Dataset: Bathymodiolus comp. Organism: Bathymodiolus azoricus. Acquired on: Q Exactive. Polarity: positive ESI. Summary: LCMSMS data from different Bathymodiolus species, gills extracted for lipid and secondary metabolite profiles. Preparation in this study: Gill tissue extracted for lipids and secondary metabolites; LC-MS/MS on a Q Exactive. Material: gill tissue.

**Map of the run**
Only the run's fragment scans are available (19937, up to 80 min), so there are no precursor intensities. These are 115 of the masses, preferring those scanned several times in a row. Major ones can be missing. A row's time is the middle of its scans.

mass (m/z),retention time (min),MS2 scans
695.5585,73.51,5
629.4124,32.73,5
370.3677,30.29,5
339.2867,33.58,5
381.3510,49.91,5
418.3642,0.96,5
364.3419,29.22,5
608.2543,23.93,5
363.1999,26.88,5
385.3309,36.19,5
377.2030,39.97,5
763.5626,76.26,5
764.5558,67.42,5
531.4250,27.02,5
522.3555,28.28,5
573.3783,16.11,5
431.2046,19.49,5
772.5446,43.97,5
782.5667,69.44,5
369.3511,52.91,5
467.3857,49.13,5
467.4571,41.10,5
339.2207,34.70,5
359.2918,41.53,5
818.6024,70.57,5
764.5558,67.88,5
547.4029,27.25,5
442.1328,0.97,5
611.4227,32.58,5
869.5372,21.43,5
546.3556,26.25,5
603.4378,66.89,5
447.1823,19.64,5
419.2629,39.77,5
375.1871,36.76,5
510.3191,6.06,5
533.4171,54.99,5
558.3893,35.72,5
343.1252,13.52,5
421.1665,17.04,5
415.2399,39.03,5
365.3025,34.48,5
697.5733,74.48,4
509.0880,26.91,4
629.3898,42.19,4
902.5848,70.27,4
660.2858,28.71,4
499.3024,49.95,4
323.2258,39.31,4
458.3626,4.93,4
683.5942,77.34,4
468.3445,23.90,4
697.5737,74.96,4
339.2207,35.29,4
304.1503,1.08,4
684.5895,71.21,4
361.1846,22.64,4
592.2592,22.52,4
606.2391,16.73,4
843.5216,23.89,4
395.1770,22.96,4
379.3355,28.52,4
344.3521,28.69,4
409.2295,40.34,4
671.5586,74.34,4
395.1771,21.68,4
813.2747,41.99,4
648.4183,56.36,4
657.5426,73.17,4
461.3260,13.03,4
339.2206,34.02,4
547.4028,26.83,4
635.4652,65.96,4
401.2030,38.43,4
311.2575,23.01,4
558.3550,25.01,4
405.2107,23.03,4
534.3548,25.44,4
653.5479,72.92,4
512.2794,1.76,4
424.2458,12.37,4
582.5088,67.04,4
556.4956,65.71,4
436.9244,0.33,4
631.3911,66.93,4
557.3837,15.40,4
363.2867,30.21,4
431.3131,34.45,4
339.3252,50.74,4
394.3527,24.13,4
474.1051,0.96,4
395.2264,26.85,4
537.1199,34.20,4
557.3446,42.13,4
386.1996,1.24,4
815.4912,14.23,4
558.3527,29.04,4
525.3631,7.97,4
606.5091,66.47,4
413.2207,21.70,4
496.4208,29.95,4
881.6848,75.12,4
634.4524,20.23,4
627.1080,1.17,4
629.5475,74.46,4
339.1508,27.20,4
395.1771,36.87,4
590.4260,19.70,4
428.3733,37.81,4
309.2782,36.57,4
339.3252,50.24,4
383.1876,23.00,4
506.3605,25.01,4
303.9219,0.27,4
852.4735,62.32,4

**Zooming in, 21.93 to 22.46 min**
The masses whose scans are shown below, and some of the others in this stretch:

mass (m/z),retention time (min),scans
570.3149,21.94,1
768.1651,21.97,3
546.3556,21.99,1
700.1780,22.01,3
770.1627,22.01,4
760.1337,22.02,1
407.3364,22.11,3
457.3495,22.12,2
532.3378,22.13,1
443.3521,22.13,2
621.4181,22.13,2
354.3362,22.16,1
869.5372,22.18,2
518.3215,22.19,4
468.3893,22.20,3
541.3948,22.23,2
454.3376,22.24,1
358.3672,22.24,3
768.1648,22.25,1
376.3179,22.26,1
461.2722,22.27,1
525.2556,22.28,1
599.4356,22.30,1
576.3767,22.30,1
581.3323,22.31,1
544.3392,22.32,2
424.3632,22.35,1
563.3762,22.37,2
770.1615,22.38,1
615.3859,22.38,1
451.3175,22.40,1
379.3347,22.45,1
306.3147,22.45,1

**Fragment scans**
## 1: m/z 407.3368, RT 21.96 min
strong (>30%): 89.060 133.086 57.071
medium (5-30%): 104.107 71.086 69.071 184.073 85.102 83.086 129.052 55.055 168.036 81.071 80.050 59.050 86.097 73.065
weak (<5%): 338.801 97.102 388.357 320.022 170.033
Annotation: [M+H]+ of C22H46O6; probably Laureth-5, CCCCCCCCCCCCOCCOCCOCCOCCOCCO or a near isomer.
Peak formulas, by exact mass: 55.055 = C4H7+ | 57.071 = C4H9+ | 59.050 = C3H7O+ | 69.071 = C5H9+ | 71.086 = C5H11+ | 73.065 = C4H9O+ | 81.071 = C6H9+ | 83.086 = C6H11+ | 85.102 = C6H13+ | 97.102 = C7H13+

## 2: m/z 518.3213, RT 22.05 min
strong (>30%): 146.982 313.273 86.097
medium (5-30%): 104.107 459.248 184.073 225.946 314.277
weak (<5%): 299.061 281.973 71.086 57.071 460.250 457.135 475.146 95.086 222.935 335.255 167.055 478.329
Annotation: Tentatively the lipid LPC 16:0 (C24H50NO7P, [M+Na]+).
Peak formulas, by exact mass: 86.097 = C5H12N+ | 104.107 = C5H14NO+ | 146.982 = C2H5NaO4P+ | 459.248 = C21H41NaO7P+

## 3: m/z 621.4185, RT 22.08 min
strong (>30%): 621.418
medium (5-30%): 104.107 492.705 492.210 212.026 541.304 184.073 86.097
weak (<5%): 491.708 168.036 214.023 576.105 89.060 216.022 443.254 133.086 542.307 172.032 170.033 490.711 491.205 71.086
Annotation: Fragments with one fitting formula: 104.107 C5H14NO+, 89.060 C4H9O2+, 86.097 C5H12N+, 71.086 C5H11+. Commonly read as 104.107 (choline), though other structures fit. No confident formula. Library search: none.

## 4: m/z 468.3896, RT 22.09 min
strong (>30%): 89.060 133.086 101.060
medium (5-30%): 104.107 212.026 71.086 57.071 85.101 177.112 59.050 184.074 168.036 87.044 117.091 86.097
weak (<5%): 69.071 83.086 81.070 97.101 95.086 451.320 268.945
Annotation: Tentative composition C24H54NO7+.
Peak formulas, by exact mass: 57.071 = C4H9+ | 59.050 = C3H7O+ | 69.071 = C5H9+ | 71.086 = C5H11+ | 83.086 = C6H11+ | 85.101 = C6H13+ | 87.044 = C4H7O2+ | 101.060 = C5H9O2+ | 117.091 = C6H13O2+

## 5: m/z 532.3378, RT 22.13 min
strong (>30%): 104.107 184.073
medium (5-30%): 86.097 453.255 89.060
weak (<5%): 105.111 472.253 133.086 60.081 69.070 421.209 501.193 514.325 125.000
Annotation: lysophosphatidylcholine; LPC 19:3; C27H50NO7P; [M+H]+. The chain is known only by its carbons and double bonds.
Peak formulas, by exact mass: 60.081 = C3H10N+ | 86.097 = C5H12N+ | 104.107 = C5H14NO+ | 184.073 = C5H15NO4P+

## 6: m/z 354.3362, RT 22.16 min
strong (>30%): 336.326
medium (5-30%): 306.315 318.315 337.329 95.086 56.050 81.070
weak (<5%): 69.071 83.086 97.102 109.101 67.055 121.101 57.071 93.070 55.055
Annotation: Level 3: related to SPB 17:1;O2, with +C5H8 (+68.0626 Da). Ion C22H44NO2+, neutral C22H43NO2. The formula is firmer than the structure.
Peak formulas, by exact mass: 55.055 = C4H7+ | 56.050 = C3H6N+ | 57.071 = C4H9+ | 67.055 = C5H7+ | 69.071 = C5H9+ | 81.070 = C6H9+ | 83.086 = C6H11+ | 93.070 = C7H9+ | 95.086 = C7H11+ | 97.102 = C7H13+ | 109.101 = C8H13+ | 121.101 = C9H13+ | 306.315 = C21H40N+ | 318.315 = C22H40N+ | 336.326 = C22H42NO+

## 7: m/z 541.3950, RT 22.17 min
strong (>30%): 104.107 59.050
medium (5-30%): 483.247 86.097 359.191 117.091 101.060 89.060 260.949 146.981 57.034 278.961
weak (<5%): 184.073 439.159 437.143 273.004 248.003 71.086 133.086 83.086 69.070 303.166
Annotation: Fragments with one fitting formula: 117.091 C6H13O2+, 104.107 C5H14NO+, 101.060 C5H9O2+, 89.060 C4H9O2+, 86.097 C5H12N+, 59.050 C3H7O+, 57.034 C3H5O+. Commonly read as 104.107 (choline), though other structures fit. No confident formula. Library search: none.

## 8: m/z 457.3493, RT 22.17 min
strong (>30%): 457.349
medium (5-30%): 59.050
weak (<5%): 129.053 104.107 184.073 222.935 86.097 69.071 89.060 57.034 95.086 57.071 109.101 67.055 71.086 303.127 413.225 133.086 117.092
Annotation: Fragments with one fitting formula: 133.086 C6H13O3+, 117.092 C6H13O2+, 109.101 C8H13+, 104.107 C5H14NO+, 95.086 C7H11+, 89.060 C4H9O2+, 86.097 C5H12N+, 71.086 C5H11+, 69.071 C5H9+, 67.055 C5H7+, 59.050 C3H7O+, 57.071 C4H9+, 57.034 C3H5O+. Commonly read as 104.107 (choline), though other structures fit. No confident formula. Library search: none.

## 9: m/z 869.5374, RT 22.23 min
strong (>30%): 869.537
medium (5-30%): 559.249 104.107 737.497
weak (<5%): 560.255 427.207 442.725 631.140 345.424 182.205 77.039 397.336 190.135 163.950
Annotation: Mass differences fit C5H8O4 to 737.497. Fragments with one fitting formula: 104.107 C5H14NO+, 77.039 C6H5+. Commonly read as 104.107 (choline), though other structures fit. No confident formula. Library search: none.

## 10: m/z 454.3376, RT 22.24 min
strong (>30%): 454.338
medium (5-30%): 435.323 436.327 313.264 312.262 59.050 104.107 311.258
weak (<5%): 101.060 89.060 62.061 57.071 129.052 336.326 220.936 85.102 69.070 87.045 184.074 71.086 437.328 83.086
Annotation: Tentative composition C22H48NO8+. The call may need more than this one scan.

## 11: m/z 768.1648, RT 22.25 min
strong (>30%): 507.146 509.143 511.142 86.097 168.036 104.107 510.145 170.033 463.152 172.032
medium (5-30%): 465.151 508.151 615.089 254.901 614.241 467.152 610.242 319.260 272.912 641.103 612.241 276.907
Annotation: Fragments with one fitting formula: 104.107 C5H14NO+, 86.097 C5H12N+. Commonly read as 104.107 (choline), 86.097 (leucine or isoleucine immonium), though other structures fit. No confident formula. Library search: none.

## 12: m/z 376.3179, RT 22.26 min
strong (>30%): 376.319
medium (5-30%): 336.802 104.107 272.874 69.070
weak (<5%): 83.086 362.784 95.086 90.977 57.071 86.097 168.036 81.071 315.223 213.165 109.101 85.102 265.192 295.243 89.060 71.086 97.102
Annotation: C22H43NNaO2+; most likely C22H43NO2 as [M+Na]+. No structure assigned. Another ion of the same compound would help confirm this.
Peak formulas, by exact mass: 57.071 = C4H9+ | 69.070 = C5H9+ | 71.086 = C5H11+ | 81.071 = C6H9+ | 83.086 = C6H11+ | 85.102 = C6H13+ | 86.097 = C5H12N+ | 95.086 = C7H11+ | 97.102 = C7H13+ | 104.107 = C5H14NO+ | 109.101 = C8H13+ | 376.319 = C22H43NNaO2+ precursor

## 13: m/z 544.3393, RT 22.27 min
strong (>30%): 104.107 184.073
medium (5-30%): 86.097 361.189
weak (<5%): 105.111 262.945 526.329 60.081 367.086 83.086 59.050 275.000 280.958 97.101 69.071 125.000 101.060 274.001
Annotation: Fragments are those of a lysophosphatidylcholine. Mass fits LPC 20:4, C28H50NO7P, as [M+H]+. The chain is known only by its carbons and double bonds.
Peak formulas, by exact mass: 86.097 = C5H12N+ | 104.107 = C5H14NO+ | 184.073 = C5H15NO4P+

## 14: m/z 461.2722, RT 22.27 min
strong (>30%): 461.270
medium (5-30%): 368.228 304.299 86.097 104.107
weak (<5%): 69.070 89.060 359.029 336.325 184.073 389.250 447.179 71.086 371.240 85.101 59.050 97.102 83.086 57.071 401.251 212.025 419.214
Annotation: Fragments with one fitting formula: 104.107 C5H14NO+, 97.102 C7H13+, 89.060 C4H9O2+, 86.097 C5H12N+, 85.101 C6H13+, 83.086 C6H11+, 71.086 C5H11+, 69.070 C5H9+, 59.050 C3H7O+, 57.071 C4H9+. Commonly read as 104.107 (choline), 89.060 (polyethylene glycol unit), though other structures fit. No confident formula. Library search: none.

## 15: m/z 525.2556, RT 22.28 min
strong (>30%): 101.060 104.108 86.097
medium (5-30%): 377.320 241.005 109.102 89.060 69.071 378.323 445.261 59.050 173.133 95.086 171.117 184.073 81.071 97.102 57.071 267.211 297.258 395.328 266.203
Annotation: Fragments with one fitting formula: 173.133 C13H17+, 171.117 C13H15+, 109.102 C8H13+, 104.108 C5H14NO+, 101.060 C5H9O2+, 97.102 C7H13+, 95.086 C7H11+, 89.060 C4H9O2+, 86.097 C5H12N+, 81.071 C6H9+, 69.071 C5H9+, 59.050 C3H7O+. Commonly read as 104.108 (choline), 89.060 (polyethylene glycol unit), though other structures fit. Candidate ion formulas, none certain: C24H37N4O9+, score 0.14. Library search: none.

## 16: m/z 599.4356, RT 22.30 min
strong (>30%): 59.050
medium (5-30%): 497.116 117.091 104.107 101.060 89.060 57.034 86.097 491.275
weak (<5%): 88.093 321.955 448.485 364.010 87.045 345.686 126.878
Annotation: Tentatively CC(O)COC(C)COC(C)COC(C)COC(C)COCC(C)OCC(C)OCC(C)OCC(C)OCC(C)O or a related isomer (C30H62O11, [M+H]+). Class: Organooxygen compounds.
Peak formulas, by exact mass: 57.034 = C3H5O+ | 59.050 = C3H7O+ | 87.045 = C4H7O2+ | 89.060 = C4H9O2+ | 101.060 = C5H9O2+ | 117.091 = C6H13O2+

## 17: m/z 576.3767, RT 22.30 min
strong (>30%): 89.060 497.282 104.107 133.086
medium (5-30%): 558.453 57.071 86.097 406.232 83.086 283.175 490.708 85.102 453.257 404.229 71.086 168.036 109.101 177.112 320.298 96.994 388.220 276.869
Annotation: Fragments with one fitting formula: 133.086 C6H13O3+, 109.101 C8H13+, 104.107 C5H14NO+, 89.060 C4H9O2+, 86.097 C5H12N+, 85.102 C6H13+, 83.086 C6H11+, 71.086 C5H11+, 57.071 C4H9+. Commonly read as 133.086 (polyethylene glycol unit), 104.107 (choline), 89.060 (polyethylene glycol unit), though other structures fit. No confident formula. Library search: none.

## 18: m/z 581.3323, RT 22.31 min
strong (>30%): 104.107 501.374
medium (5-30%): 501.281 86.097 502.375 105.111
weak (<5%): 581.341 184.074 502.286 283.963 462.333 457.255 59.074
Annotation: Fragments with one fitting formula: 104.107 C5H14NO+, 86.097 C5H12N+. Commonly read as 104.107 (choline), though other structures fit. No confident formula. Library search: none.

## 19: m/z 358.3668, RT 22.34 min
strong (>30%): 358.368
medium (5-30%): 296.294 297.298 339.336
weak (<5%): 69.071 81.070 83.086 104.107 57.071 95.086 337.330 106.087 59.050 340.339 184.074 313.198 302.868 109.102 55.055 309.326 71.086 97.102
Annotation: Tentative composition C22H48NO2+. A better scan would help confirm this.

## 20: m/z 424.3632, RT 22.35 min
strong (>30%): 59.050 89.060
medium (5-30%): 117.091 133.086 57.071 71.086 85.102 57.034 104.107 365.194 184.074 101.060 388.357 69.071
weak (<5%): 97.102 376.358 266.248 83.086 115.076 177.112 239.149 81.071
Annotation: Tentative composition C22H50NO6+. Another ion of the same compound would help confirm this.
Peak formulas, by exact mass: 57.034 = C3H5O+ | 57.071 = C4H9+ | 59.050 = C3H7O+ | 69.071 = C5H9+ | 71.086 = C5H11+ | 85.102 = C6H13+ | 97.102 = C7H13+ | 101.060 = C5H9O2+ | 117.091 = C6H13O2+

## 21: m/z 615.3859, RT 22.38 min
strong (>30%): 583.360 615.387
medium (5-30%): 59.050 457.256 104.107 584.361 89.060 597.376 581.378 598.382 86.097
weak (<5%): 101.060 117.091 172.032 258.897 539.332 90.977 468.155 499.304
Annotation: Tentative composition C34H56NaO8+.
Peak formulas, by exact mass: 59.050 = C3H7O+ | 457.256 = C25H38NaO6+ | 583.360 = C33H52NaO7+ | 597.376 = C34H54NaO7+ | 615.387 = C34H56NaO8+ precursor

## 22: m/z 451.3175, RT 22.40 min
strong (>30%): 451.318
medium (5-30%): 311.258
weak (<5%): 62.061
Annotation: Tentative composition C23H48O6P+. Another ion of the same compound would help confirm this.
Peak formulas, by exact mass: 311.258 = C19H35O3+ | 451.318 = C23H48O6P+ precursor

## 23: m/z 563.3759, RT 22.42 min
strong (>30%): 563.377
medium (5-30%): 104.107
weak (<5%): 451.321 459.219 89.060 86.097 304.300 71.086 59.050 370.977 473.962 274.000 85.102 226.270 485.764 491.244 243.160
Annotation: The ion is C27H56NaO10+. Another ion of the same compound would help confirm this.

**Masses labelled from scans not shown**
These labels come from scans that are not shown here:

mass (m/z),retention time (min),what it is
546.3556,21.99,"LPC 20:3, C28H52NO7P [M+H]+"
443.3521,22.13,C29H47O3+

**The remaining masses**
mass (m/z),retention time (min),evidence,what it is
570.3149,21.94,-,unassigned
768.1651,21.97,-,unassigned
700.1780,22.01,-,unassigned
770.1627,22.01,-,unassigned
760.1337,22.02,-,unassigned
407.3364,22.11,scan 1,"likely Laureth-5 or an isomer, C22H46O6 [M+H]+, usually a lab contaminant"
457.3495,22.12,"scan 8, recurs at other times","unassigned (perhaps background, or a peak's tail)"
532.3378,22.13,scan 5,"LPC 19:3, C27H50NO7P [M+H]+"
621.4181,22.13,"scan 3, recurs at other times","unassigned (perhaps background, or a peak's tail)"
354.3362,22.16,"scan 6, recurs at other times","C22H44NO2+ (perhaps background, or a peak's tail)"
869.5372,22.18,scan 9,unassigned
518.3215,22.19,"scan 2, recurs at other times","tentatively LPC 16:0, C24H50NO7P [M+Na]+ (perhaps background, or a peak's tail)"
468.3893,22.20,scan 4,tentatively C24H54NO7+
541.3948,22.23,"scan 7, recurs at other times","unassigned (perhaps background, or a peak's tail)"
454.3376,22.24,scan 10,tentatively C22H48NO8+
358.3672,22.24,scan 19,tentatively C22H48NO2+
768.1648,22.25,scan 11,unassigned
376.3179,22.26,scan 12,probably C22H43NO2 [M+Na]+
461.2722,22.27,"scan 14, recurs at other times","unassigned (perhaps background, or a peak's tail)"
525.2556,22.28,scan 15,unassigned
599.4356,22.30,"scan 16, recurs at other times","tentatively CC(O)COC(C)COC(C)COC(C)COC(C)COCC(C)OCC(C)OCC(C)OCC(C)OCC(C)O or an isomer, C30H62O11 [M+H]+, usually a lab contaminant (perhaps background, or a peak's tail)"
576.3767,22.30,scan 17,unassigned
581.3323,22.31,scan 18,unassigned
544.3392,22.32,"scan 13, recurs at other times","LPC 20:4, C28H50NO7P [M+H]+ (perhaps background, or a peak's tail)"
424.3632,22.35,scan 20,tentatively C22H50NO6+
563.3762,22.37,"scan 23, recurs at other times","probably C27H56NaO10+ (perhaps background, or a peak's tail)"
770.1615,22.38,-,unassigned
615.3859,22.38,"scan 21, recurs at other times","tentatively C34H56NaO8+ (perhaps background, or a peak's tail)"
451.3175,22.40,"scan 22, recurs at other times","tentatively C23H48O6P+ (perhaps background, or a peak's tail)"
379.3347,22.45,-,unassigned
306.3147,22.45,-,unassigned